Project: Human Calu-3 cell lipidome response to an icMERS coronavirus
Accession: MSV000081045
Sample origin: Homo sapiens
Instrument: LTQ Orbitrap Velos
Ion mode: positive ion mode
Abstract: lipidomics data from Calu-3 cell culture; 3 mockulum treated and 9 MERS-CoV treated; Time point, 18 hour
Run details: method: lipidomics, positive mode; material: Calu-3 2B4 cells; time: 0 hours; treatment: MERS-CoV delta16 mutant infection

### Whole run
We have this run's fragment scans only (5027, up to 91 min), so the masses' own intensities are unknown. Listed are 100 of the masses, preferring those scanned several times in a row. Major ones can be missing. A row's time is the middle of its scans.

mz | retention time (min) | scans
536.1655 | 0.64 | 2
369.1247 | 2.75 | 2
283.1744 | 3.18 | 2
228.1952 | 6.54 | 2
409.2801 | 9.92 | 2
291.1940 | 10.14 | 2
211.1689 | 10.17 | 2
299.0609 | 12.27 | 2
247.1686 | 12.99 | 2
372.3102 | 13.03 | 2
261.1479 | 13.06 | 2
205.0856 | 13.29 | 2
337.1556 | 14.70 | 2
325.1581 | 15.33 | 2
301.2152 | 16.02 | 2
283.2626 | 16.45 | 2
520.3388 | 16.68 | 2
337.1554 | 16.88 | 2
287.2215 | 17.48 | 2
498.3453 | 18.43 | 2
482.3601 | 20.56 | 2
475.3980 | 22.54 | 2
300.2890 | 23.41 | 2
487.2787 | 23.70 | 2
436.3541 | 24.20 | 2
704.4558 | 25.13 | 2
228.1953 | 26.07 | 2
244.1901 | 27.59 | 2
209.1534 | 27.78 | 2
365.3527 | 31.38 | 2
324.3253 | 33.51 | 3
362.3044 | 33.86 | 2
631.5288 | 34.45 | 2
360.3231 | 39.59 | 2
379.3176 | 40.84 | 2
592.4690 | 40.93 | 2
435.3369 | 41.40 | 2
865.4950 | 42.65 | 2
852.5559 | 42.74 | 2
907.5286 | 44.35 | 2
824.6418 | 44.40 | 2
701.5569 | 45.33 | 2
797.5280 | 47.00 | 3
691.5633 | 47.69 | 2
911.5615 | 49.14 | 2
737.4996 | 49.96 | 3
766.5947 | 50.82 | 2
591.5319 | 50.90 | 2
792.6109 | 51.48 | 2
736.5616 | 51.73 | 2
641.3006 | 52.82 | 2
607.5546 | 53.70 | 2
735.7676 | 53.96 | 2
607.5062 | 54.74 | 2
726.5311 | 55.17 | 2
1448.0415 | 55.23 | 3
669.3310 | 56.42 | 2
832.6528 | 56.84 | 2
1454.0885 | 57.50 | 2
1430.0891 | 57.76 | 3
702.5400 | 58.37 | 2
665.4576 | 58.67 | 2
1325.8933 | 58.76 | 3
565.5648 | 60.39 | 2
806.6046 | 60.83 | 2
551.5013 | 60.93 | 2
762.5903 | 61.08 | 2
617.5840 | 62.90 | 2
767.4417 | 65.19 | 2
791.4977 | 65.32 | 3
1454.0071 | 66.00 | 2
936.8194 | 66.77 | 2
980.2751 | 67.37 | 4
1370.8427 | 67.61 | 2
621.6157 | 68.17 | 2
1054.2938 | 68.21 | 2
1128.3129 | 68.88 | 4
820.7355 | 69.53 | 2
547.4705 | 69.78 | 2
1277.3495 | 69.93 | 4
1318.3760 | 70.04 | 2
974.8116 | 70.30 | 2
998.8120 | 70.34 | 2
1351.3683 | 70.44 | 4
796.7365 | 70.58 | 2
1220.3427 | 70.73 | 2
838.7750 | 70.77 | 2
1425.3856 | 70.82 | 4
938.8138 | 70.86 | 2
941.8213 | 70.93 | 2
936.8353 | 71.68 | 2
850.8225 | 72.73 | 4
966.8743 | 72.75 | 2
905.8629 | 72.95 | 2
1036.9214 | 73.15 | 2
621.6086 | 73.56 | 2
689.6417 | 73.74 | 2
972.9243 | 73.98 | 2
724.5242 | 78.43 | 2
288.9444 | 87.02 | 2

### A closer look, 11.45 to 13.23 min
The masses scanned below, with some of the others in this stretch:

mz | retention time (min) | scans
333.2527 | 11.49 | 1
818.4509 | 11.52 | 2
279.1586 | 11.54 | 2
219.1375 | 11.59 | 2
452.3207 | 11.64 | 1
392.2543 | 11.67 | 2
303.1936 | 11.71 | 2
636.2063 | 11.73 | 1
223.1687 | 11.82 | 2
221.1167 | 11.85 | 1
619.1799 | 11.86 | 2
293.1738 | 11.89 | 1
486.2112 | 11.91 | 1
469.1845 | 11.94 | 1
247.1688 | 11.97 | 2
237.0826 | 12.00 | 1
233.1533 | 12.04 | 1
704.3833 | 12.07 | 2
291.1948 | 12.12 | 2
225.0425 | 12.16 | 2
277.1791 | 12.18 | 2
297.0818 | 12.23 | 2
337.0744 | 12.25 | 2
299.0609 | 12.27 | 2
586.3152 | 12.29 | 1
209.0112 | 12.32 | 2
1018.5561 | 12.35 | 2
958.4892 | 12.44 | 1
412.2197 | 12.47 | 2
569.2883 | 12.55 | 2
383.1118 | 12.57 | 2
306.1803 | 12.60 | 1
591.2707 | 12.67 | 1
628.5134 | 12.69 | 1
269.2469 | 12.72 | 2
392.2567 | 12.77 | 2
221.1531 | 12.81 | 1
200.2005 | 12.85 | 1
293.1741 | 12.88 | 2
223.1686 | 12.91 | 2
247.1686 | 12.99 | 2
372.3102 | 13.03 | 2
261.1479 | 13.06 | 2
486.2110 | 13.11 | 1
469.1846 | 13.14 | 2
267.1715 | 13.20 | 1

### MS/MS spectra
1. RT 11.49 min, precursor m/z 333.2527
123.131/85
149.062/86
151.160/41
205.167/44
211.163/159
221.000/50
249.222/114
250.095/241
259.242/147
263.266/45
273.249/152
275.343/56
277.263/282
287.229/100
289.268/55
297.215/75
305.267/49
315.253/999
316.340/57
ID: Ion formula probably C20H33N2O2+. A better scan would help confirm this. Much of the strong signal is not assigned to this ion.

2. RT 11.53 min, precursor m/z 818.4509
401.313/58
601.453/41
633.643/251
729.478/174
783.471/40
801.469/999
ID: Ion formula probably C40H68NO16+. A better scan would help confirm this. Much of the strong signal is not assigned to this ion.

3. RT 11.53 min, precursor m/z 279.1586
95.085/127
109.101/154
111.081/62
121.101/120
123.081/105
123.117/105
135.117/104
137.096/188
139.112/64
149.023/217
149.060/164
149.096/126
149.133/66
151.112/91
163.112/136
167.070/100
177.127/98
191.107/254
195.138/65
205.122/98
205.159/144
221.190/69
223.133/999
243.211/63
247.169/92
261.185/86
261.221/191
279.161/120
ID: C16H23O4+; most likely C16H22O4 as [M+H]+. No structure assigned.
Peaks: m/z 95.085 C7H11+ | m/z 109.101 C8H13+ | m/z 111.081 C7H11O+ | m/z 121.101 C9H13+ | m/z 123.081 C8H11O+ | m/z 123.117 C9H15+ | m/z 135.117 C10H15+ | m/z 137.096 C9H13O+ | m/z 139.112 C9H15O+ | m/z 149.023 C8H5O3+ | m/z 149.060 C9H9O2+ | m/z 149.096 C10H13O+ | m/z 149.133 C11H17+ | m/z 151.112 C10H15O+ | m/z 163.112 C11H15O+ | m/z 167.070 C9H11O3+ | m/z 177.127 C12H17O+ | m/z 191.107 C12H15O2+ loss of C4H8O2 | m/z 195.138 C12H19O2+ loss of C4H4O2 | m/z 205.122 C13H17O2+ loss of C3H6O2 | m/z 205.159 C14H21O+ loss of C2H2O3 | m/z 223.133 C13H19O3+ loss of C3H4O | m/z 279.161 precursor
Possible structures for C16H22O4 [M+H]+ (probability): 0.19 Dibutyl phthalate, CCCCOC(=O)c1ccccc1C(=O)OCCCC | 0.12 Diisobutyl phthalate, CC(C)COC(=O)c1ccccc1C(=O)OCC(C)C | 0.69 something else

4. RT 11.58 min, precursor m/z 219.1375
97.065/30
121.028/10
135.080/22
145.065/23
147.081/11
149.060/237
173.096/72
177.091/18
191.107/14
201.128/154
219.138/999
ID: The ion is C14H19O2+.
Peaks: m/z 97.065 C6H9O+ | m/z 121.028 C7H5O2+ loss of C7H14 | m/z 135.080 C9H11O+ loss of C5H8O | m/z 145.065 C10H9O+ loss of C4H10O | m/z 147.081 C10H11O+ loss of C4H8O | m/z 149.060 C9H9O2+ loss of C5H10 | m/z 173.096 C12H13O+ loss of C2H6O | m/z 177.091 C11H13O2+ loss of C3H6 | m/z 191.107 C12H15O2+ loss of C2H4 | m/z 201.128 C14H17O+ loss of H2O | m/z 219.138 precursor

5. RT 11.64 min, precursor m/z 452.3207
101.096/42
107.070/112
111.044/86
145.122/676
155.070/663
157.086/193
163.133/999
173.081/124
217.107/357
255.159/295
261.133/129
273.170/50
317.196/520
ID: [M+NH4]+ of C22H42O8, probably Bis[2-(2-butoxyethoxy)ethyl] hexandioate, CCCCOCCOCCOC(=O)CCCCC(=O)OCCOCCOCCCC.
Peaks: m/z 101.096 C6H13O+ | m/z 107.070 C4H11O3+ | m/z 111.044 C6H7O2+ | m/z 145.122 C8H17O2+ | m/z 155.070 C8H11O3+ | m/z 157.086 C8H13O3+ | m/z 163.133 C8H19O3+ | m/z 173.081 C8H13O4+ | m/z 217.107 C10H17O5+
Possible structures for C22H42O8 [M+NH4]+ (probability): 0.72 Bis[2-(2-butoxyethoxy)ethyl] hexandioate, CCCCOCCOCCOC(=O)CCCCC(=O)OCCOCCOCCCC | 0.07 bis[2-[2-(2-methylpropoxy)ethoxy]ethyl] hexanedioate, CC(C)COCCOCCOC(=O)CCCCC(=O)OCCOCCOCC(C)C | 0.03 bis[2-(2-butoxyethoxy)ethyl] 3-methylpentanedioate, CCCCOCCOCCOC(=O)CC(C)CC(=O)OCCOCCOCCCC | 0.18 something else

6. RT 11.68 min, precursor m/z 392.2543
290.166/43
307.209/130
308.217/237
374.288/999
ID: Ion formula probably C21H34N3O4+. A better scan would help confirm this. Much of the strong signal is not assigned to this ion.

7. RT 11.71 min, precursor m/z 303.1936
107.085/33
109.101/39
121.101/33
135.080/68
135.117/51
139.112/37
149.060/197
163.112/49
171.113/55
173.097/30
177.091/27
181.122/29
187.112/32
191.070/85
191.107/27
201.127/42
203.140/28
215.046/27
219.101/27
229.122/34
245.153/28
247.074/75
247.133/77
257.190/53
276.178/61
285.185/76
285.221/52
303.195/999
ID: C19H27O3+; most likely C19H26O3 as [M+H]+. No structure assigned.
Peaks: m/z 107.085 C8H11+ | m/z 109.101 C8H13+ | m/z 121.101 C9H13+ | m/z 135.080 C9H11O+ | m/z 135.117 C10H15+ | m/z 139.112 C9H15O+ | m/z 149.060 C9H9O2+ | m/z 163.112 C11H15O+ | m/z 173.097 C12H13O+ | m/z 177.091 C11H13O2+ | m/z 181.122 C11H17O2+ | m/z 187.112 C13H15O+ | m/z 191.070 C11H11O3+ | m/z 191.107 C12H15O2+ | m/z 201.127 C14H17O+ | m/z 219.101 C13H15O3+ loss of C6H12 | m/z 229.122 C15H17O2+ loss of C4H10O | m/z 245.153 C16H21O2+ loss of C3H6O | m/z 247.133 C15H19O3+ loss of C4H8 | m/z 257.190 C18H25O+ loss of CH2O2 | m/z 285.185 C19H25O2+ loss of H2O | m/z 303.195 precursor

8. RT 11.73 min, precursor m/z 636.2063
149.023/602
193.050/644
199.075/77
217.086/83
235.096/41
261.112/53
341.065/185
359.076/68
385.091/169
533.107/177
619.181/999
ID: C33H34NO12+; most likely C33H30O12 as [M+NH4]+. No structure assigned.
Peaks: m/z 149.023 C8H5O3+ | m/z 193.050 C10H9O4+ | m/z 199.075 C13H11O2+ | m/z 217.086 C13H13O3+ | m/z 235.096 C13H15O4+ | m/z 261.112 C15H17O4+ | m/z 341.065 C18H13O7+ | m/z 359.076 C18H15O8+ | m/z 385.091 C20H17O8+ | m/z 533.107 C28H21O11+ | m/z 619.181 C33H31O12+ loss of NH3

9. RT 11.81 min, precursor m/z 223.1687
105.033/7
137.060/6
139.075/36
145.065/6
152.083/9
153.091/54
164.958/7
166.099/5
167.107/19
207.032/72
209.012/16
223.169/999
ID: Likely siloxane background ion.

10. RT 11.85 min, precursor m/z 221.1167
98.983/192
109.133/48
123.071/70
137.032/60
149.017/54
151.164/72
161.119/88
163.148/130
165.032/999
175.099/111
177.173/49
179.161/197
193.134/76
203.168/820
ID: The ion is C13H17O3+. A better scan would help confirm this. Much of the strong signal is not assigned to this ion.

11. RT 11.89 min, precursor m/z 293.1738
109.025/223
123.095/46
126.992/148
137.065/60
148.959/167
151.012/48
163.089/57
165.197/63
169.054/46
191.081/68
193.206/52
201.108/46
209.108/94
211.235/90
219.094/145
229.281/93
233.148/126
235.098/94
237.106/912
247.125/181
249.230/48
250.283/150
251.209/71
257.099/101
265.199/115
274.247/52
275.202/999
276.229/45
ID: The ion is C17H25O4+. A better scan would help confirm this. Much of the strong signal is not assigned to this ion.

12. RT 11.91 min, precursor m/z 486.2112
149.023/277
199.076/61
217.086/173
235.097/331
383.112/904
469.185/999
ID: C26H32NO8+; most likely C26H28O8 as [M+NH4]+. No structure assigned.
Peaks: m/z 149.023 C8H5O3+ | m/z 199.076 C13H11O2+ | m/z 217.086 C13H13O3+ | m/z 235.097 C13H15O4+ | m/z 383.112 C21H19O7+ | m/z 469.185 C26H29O8+ loss of NH3
Possible structures for C26H28O8 [M+NH4]+ (probability): 0.23 CC1(C)COC(=O)c2ccc(cc2)C(=O)OCC(C)(C)COC(=O)c2ccc(cc2)C(=O)OC1 | 0.20 CC1(C)COC(=O)c2cccc(c2)C(=O)OCC(C)(C)COC(=O)c2cccc(c2)C(=O)OC1 | 0.17 CC1(C)COC(=O)c2ccccc2C(=O)OCC(C)(C)COC(=O)c2ccccc2C(=O)OC1 | 0.04 O=C1OCCCCCOC(=O)c2ccc(cc2)C(=O)OCCCCCOC(=O)c2ccc1cc2 | 0.36 something else

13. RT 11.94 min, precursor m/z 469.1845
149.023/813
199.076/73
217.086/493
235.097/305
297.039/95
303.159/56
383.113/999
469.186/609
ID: Elutes with scan 12, and together they fit one molecule, C26H28O8, as [M+NH4]+ there and [M+H]+ here. The ion is then C26H29O8+.
Peaks: m/z 149.023 C8H5O3+ | m/z 199.076 C13H11O2+ | m/z 217.086 C13H13O3+ | m/z 235.097 C13H15O4+ | m/z 297.039 C16H9O6+ | m/z 303.159 C18H23O4+ | m/z 383.113 C21H19O7+ loss of C5H10O | m/z 469.186 precursor

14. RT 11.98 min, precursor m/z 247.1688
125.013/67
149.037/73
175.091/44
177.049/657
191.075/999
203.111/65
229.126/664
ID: The ion is C16H23O2+. A better scan would help confirm this. Much of the strong signal is not assigned to this ion.

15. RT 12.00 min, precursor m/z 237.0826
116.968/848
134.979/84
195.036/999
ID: Likely inorganic or metal-containing ion.

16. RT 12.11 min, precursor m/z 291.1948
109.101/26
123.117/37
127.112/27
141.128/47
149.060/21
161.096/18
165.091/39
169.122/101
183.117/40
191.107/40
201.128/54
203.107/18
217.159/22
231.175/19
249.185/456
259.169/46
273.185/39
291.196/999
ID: The ion is C18H27O3+.
Peaks: m/z 109.101 C8H13+ | m/z 123.117 C9H15+ | m/z 127.112 C8H15O+ | m/z 141.128 C9H17O+ | m/z 149.060 C9H9O2+ | m/z 161.096 C11H13O+ | m/z 165.091 C10H13O2+ | m/z 169.122 C10H17O2+ | m/z 191.107 C12H15O2+ | m/z 201.128 C14H17O+ loss of C4H10O2 | m/z 203.107 C13H15O2+ loss of C5H12O | m/z 217.159 C15H21O+ loss of C3H6O2 | m/z 231.175 C16H23O+ loss of C2H4O2 | m/z 249.185 C16H25O2+ loss of C2H2O | m/z 259.169 C17H23O2+ loss of CH4O | m/z 273.185 C18H25O2+ loss of H2O | m/z 291.196 precursor

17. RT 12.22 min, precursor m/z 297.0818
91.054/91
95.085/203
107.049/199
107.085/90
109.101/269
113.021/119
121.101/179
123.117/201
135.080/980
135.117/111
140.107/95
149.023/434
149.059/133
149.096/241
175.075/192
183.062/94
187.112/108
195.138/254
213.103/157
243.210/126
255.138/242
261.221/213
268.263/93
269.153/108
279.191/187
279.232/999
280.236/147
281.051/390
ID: Fragments with one fitting formula: 95.085 C7H11+, 91.054 C7H7+. No confident formula. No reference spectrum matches.

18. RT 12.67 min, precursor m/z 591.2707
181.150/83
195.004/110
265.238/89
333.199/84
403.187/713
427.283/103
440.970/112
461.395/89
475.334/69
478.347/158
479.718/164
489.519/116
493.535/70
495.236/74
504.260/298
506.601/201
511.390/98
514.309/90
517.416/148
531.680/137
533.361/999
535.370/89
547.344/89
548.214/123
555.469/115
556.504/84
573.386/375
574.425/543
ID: Ion formula probably C36H40NaO6+. Another ion of the same compound would help confirm this.

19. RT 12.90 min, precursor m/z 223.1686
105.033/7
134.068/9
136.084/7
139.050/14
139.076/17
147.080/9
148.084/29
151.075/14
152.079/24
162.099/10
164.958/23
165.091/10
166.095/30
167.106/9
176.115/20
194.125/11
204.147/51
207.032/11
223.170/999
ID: Losses from the precursor: C4H8 to 167.106. No confident formula. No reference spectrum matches.

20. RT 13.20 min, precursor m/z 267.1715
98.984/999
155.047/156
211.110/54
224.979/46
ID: C12H27O4P, seen as [M+H]+; assigned to Tributyl phosphate, CCCCOP(=O)(OCCCC)OCCCC.
Peaks: m/z 98.984 H4O4P+ | m/z 155.047 C4H12O4P+ | m/z 211.110 C8H20O4P+ loss of C4H8
Possible structures for C12H27O4P [M+H]+ (probability): 0.91 Tributyl phosphate, CCCCOP(=O)(OCCCC)OCCCC | 0.09 something else

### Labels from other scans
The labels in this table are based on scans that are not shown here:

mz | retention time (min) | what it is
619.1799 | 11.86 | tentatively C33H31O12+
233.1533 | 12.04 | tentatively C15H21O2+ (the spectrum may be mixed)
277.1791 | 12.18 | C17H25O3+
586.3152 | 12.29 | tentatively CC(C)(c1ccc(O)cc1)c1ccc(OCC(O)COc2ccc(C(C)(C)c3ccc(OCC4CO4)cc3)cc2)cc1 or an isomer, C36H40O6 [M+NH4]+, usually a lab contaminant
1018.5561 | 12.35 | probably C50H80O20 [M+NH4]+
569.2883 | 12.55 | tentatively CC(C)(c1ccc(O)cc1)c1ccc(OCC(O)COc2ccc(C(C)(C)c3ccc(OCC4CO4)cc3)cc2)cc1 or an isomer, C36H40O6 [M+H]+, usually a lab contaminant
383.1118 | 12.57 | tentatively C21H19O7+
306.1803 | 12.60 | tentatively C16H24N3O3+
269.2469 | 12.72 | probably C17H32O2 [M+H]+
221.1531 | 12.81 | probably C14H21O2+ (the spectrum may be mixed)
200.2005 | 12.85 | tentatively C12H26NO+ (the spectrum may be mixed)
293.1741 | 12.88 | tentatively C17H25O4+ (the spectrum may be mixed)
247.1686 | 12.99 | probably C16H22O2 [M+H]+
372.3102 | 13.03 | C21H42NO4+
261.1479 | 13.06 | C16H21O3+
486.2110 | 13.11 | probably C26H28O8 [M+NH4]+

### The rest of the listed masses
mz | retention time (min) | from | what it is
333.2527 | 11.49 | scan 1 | tentatively C20H33N2O2+ (the spectrum may be mixed)
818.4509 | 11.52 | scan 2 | tentatively C40H68NO16+ (the spectrum may be mixed)
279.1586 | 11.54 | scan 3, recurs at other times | probably C16H22O4 [M+H]+ (perhaps background, or a peak's tail)
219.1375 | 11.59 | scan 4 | C14H19O2+
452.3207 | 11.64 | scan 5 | likely Bis[2-(2-butoxyethoxy)ethyl] hexandioate, C22H42O8 [M+NH4]+, usually a lab contaminant
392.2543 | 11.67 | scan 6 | tentatively C21H34N3O4+ (the spectrum may be mixed)
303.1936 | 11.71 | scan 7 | probably C19H26O3 [M+H]+
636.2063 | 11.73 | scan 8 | probably C33H30O12 [M+NH4]+
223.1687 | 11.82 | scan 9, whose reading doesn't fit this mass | unlabelled
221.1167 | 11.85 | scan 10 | probably C13H17O3+ (the spectrum may be mixed)
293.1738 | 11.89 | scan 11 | probably C17H25O4+ (the spectrum may be mixed)
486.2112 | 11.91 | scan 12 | probably C26H28O8 [M+NH4]+
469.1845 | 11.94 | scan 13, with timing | probably [M+H]+ of the molecule that gives 486.2112 (C26H28O8)
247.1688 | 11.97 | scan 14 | probably C16H23O2+ (the spectrum may be mixed)
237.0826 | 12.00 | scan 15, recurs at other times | probably an inorganic or metal-containing ion (perhaps background, or a peak's tail)
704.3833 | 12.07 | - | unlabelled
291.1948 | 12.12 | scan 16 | C18H27O3+
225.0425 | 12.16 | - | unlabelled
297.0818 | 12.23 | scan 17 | unlabelled
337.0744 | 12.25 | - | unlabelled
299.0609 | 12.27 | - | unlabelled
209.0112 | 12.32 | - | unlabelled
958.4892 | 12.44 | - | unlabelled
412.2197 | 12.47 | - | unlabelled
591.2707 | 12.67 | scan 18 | tentatively C36H40NaO6+
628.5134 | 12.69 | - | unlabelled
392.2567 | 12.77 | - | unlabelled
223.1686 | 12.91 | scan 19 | unlabelled
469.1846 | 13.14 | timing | probably [M+H]+ of the molecule that gives 486.2110 (C26H28O8)
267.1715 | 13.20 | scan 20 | Tributyl phosphate, C12H27O4P [M+H]+, usually a lab contaminant

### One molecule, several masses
- At 11.91 min, 2 masses probably come from one molecule, C26H28O8: 486.2112 [M+NH4]+ and 469.1845 [M+H]+.
- At 13.11 min, 2 masses probably come from one molecule, C26H28O8: 486.2110 [M+NH4]+ and 469.1846 [M+H]+.